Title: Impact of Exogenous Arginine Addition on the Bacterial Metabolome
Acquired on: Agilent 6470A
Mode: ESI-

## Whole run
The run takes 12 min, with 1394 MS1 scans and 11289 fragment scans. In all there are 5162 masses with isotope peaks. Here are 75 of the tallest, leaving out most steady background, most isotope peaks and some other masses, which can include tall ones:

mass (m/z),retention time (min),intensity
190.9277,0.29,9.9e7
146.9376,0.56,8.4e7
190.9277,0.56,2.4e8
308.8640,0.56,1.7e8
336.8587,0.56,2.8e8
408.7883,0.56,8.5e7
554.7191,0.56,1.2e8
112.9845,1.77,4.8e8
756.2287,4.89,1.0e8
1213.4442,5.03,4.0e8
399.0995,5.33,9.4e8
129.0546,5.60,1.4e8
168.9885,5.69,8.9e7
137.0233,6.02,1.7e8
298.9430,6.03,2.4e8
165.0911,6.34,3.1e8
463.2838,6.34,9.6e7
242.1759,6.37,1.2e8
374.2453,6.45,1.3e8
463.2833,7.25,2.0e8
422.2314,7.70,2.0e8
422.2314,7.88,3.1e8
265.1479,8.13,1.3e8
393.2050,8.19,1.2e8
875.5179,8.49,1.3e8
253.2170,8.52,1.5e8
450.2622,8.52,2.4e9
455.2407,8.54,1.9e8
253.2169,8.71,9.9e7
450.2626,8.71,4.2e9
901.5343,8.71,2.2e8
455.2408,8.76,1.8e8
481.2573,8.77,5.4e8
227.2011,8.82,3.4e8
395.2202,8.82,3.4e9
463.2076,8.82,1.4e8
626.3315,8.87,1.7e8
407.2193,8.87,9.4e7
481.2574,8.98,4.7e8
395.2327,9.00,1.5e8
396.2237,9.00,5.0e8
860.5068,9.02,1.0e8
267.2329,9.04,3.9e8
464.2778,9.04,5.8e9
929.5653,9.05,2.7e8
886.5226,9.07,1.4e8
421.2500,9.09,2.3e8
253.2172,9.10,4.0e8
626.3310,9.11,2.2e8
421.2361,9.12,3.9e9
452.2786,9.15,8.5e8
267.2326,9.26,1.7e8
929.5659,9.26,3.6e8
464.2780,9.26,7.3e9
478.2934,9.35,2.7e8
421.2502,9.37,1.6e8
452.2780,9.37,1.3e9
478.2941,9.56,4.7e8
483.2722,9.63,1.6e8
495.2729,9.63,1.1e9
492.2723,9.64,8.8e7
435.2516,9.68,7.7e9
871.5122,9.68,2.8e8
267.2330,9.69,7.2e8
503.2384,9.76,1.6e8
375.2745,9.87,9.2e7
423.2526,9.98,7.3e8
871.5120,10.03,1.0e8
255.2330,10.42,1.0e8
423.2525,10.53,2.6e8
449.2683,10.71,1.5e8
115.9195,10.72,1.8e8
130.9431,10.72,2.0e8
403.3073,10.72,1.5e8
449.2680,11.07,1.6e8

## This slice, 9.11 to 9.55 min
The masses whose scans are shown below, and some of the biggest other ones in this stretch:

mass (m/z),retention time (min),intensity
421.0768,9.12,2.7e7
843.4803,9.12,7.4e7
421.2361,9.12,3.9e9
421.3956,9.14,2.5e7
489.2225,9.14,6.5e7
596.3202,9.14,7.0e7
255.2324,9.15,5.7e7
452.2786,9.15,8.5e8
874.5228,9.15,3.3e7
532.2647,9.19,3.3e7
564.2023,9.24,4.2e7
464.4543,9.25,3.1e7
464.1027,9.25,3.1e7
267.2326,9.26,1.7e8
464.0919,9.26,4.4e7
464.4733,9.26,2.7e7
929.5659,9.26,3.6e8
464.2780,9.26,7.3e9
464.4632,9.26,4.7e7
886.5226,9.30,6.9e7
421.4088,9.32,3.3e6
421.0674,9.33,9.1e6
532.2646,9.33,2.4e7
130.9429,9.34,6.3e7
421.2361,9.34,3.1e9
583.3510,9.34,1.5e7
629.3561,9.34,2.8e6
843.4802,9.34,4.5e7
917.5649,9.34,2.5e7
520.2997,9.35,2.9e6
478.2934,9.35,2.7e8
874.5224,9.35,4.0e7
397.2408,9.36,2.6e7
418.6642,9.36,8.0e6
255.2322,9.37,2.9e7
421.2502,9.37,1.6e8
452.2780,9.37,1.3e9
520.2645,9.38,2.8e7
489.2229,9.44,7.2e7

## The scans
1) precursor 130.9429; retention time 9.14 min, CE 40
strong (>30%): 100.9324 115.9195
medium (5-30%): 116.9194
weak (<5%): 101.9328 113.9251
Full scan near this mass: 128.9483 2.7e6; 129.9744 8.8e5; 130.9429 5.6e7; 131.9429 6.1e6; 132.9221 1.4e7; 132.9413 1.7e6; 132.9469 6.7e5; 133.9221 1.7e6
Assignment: Reads as inorganic or metal-containing ion.

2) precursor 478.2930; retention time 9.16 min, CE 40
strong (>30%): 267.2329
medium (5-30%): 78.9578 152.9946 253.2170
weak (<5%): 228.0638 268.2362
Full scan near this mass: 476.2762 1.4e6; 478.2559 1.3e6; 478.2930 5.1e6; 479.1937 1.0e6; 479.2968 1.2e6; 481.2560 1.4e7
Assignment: Ion formula probably C23H45NO7P-.
Annotated peaks: 267.2329 C17H31O2-; 253.2170 C16H29O2-; 152.9946 C3H6O5P-; 78.9578 O3P-

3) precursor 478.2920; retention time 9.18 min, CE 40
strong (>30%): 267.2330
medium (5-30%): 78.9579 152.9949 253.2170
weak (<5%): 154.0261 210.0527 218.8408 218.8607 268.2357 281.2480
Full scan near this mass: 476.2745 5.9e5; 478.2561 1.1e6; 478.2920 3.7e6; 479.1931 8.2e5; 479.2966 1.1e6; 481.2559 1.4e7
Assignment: Likely formula C23H46NO7P ([M-H]-, ion C23H45NO7P-). Likely class: Glycerophospholipids.
Chance of each structure for C23H46NO7P [M-H]-: CCCCCCCC=CCCCCCCCC(=O)OCC(O)COP(=O)(O)OCCNC (in silico) 0.13; CCCCCCC1CC1CCCCCCCC(=O)OCC(O)COP(=O)(O)OCCNC (in silico) 0.03; something else 0.84
Annotated peaks: 267.2330 C17H31O2-; 253.2170 C16H29O2-; 152.9949 C3H6O5P-; 78.9579 O3P-

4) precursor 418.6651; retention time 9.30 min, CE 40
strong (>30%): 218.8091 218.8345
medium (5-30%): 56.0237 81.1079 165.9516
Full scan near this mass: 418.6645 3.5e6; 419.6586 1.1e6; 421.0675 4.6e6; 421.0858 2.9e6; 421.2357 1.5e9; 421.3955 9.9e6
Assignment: Reads as inorganic or metal-containing ion.

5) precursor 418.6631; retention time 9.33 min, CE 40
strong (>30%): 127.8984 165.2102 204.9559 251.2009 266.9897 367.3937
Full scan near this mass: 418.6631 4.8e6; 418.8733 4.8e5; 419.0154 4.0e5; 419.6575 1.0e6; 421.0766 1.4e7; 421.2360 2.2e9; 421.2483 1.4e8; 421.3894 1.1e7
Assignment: Reads as inorganic or metal-containing ion. A better scan would help confirm this.

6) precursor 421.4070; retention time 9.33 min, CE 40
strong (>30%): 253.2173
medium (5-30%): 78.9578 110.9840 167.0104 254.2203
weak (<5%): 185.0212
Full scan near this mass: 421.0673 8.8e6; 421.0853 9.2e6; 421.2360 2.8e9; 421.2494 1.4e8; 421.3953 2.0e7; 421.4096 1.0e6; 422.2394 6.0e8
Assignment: Likely formula C28H54O2 ([M-H]-, ion C28H53O2-). A better scan would help confirm this. The spectrum may be mixed.
Chance of each structure for C28H54O2 [M-H]-: dodecyl hexadec-11-enoate, CCCCC=CCCCCCCCCCC(=O)OCCCCCCCCCCCC 0.26; something else 0.74
Annotated peaks: 253.2173 C16H29O2-

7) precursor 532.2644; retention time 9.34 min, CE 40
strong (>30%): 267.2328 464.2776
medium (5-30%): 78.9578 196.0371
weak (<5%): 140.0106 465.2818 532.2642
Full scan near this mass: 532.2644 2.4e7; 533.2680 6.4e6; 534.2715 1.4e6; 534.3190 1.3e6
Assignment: Ion formula probably C25H43NO9P-. This ion alone may not settle the call.
Annotated peaks: 532.2642 precursor; 267.2328 C17H31O2-; 196.0371 C5H11NO5P-; 140.0106 C2H7NO4P-; 78.9578 O3P-

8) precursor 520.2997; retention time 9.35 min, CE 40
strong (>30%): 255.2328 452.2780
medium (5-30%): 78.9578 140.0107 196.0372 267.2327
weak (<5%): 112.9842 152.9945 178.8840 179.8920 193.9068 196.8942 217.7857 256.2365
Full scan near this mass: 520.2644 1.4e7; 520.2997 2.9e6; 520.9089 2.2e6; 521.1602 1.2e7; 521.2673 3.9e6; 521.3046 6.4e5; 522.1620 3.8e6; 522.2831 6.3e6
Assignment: Likely formula C25H48NO8P ([M-H]-, ion C25H47NO8P-). A better scan would help confirm this. The spectrum may be mixed.
Chance of each structure for C25H48NO8P [M-H]-: CCCCCCCC=CCCCCCCCC(=O)OCC(O)COP(=O)(O)OCCNC(=O)CC 0.14; something else 0.86
Annotated peaks: 452.2780 C21H43NO7P-; 267.2327 C17H31O2-; 255.2328 C16H31O2-; 196.0372 C5H11NO5P-; 140.0107 C2H7NO4P-; 78.9578 O3P-

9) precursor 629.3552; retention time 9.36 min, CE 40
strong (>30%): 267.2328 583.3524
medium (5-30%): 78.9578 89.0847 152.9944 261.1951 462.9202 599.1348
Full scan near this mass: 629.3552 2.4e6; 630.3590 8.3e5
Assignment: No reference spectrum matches. Candidate ion formulas, none certain: C31H54N2O9P- 0.16.

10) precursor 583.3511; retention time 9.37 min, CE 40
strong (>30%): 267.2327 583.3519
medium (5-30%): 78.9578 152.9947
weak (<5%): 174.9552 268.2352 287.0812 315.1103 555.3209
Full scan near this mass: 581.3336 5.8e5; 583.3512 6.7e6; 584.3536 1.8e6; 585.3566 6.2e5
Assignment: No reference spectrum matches. Candidate ion formulas, none certain: C30H52N2O7P- 0.15.

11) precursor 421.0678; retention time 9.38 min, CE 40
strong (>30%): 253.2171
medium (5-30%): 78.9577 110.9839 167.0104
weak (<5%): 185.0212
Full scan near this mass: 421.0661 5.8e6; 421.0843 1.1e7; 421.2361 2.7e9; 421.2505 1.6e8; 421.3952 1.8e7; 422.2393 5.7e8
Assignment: Reads as multiply charged ion. This ion alone may not settle the call. The spectrum may be mixed.

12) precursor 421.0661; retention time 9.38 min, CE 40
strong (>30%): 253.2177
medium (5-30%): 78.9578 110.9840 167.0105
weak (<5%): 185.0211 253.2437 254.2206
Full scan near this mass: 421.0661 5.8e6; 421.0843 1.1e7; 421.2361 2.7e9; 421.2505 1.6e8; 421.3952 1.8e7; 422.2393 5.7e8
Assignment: Reads as multiply charged ion. This ion alone may not settle the call. The spectrum may be mixed.

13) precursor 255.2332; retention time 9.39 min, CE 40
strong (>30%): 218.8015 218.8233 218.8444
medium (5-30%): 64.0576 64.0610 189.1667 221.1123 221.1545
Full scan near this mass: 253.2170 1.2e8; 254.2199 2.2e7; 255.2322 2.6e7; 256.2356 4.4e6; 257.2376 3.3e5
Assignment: Composition C16H31O2-; not identified further. Possibly formed in the source. Much of the strong signal is not assigned to this ion.

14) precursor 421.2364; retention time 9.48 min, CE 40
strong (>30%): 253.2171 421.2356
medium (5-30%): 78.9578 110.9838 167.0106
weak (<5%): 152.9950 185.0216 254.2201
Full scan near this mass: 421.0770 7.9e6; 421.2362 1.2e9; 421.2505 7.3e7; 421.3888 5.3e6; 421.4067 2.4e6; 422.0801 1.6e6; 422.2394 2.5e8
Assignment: Likely formula C20H39O7P ([M-H]-, ion C20H38O7P-).
Chance of each structure for C20H39O7P [M-H]-: CCCCCCC=CCCCCCCCC(=O)OCC(O)COP(=O)(O)OC (in silico) 0.17; CCCCCCC=CCCCCCCCC(=O)OC(CO)COP(=O)(O)OC (in silico) 0.04; something else 0.79
Annotated peaks: 421.2356 precursor; 253.2171 C16H29O2-; 167.0106 C4H8O5P-; 110.9838 CH4O4P-; 78.9578 O3P-

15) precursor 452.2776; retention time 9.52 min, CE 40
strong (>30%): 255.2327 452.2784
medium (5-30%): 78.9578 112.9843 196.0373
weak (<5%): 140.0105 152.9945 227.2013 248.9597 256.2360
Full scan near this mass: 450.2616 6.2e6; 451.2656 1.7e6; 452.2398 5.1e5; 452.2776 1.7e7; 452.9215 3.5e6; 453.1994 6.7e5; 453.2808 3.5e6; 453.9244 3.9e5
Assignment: Level 3: LPE 16:0 | C21H44NO7P | [M-H]-.
Annotated peaks: 452.2784 precursor; 255.2327 C16H31O2-; 196.0373 C5H11NO5P-; 140.0105 C2H7NO4P-; 78.9578 O3P-

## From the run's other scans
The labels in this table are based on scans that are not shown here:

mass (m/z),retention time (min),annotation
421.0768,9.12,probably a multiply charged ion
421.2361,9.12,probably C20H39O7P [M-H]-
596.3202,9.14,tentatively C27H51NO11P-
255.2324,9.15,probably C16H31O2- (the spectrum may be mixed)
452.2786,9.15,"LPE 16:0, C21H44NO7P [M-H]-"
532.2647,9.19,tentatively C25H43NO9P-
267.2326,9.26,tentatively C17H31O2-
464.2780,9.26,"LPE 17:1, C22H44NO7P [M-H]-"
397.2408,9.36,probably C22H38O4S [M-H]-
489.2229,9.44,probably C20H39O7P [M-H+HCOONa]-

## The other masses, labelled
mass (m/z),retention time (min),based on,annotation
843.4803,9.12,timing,probably [2M-H]- of the molecule that gives 421.2361 (C20H39O7P)
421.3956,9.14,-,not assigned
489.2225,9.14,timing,probably [M-H+HCOONa]- of the molecule that gives 421.2361 (C20H39O7P)
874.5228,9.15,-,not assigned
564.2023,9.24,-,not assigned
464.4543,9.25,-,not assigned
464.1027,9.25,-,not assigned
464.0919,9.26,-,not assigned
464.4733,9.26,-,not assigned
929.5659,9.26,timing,probably [2M-H]- of the molecule that gives 464.2780 (LPE 17:1)
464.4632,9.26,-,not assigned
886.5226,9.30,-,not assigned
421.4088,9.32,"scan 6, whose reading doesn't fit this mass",not assigned
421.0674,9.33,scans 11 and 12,probably a multiply charged ion
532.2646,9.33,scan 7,tentatively C25H43NO9P-
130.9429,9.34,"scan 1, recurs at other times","probably an inorganic or metal-containing ion (perhaps background, or a peak's tail)"
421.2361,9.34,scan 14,probably C20H39O7P [M-H]-
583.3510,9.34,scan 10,not assigned
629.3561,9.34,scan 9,not assigned
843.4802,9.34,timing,probably [2M-H]- of the molecule that gives 421.2361 (C20H39O7P)
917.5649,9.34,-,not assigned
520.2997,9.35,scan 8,probably C25H48NO8P [M-H]- (the spectrum may be mixed)
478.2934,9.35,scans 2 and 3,probably C23H46NO7P [M-H]-
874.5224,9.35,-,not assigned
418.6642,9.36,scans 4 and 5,probably an inorganic or metal-containing ion
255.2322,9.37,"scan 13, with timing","C16H31O2-, probably an in-source fragment of the molecule that gives 452.2780 (LPE 16:0)"
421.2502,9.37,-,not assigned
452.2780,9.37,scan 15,"LPE 16:0, C21H44NO7P [M-H]-"
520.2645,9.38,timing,probably [M-H+HCOONa]- of the molecule that gives 452.2780 (LPE 16:0)

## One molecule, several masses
- At 9.12 min, 3 masses probably come from one molecule, C20H39O7P: 421.2361 [M-H]-, 489.2225 [M-H+HCOONa]- and 843.4803 [2M-H]-.
- At 9.26 min, 2 masses probably come from one molecule, LPE 17:1 (C22H44NO7P): 464.2780 [M-H]- and 929.5659 [2M-H]-.
- At 9.34 min, 2 masses probably come from one molecule, C20H39O7P: 421.2361 [M-H]- and 843.4802 [2M-H]-.
- At 9.37 min, 3 masses probably come from one molecule, LPE 16:0 (C21H44NO7P): 452.2780 [M-H]-, 520.2645 [M-H+HCOONa]- and 255.2322 fragment.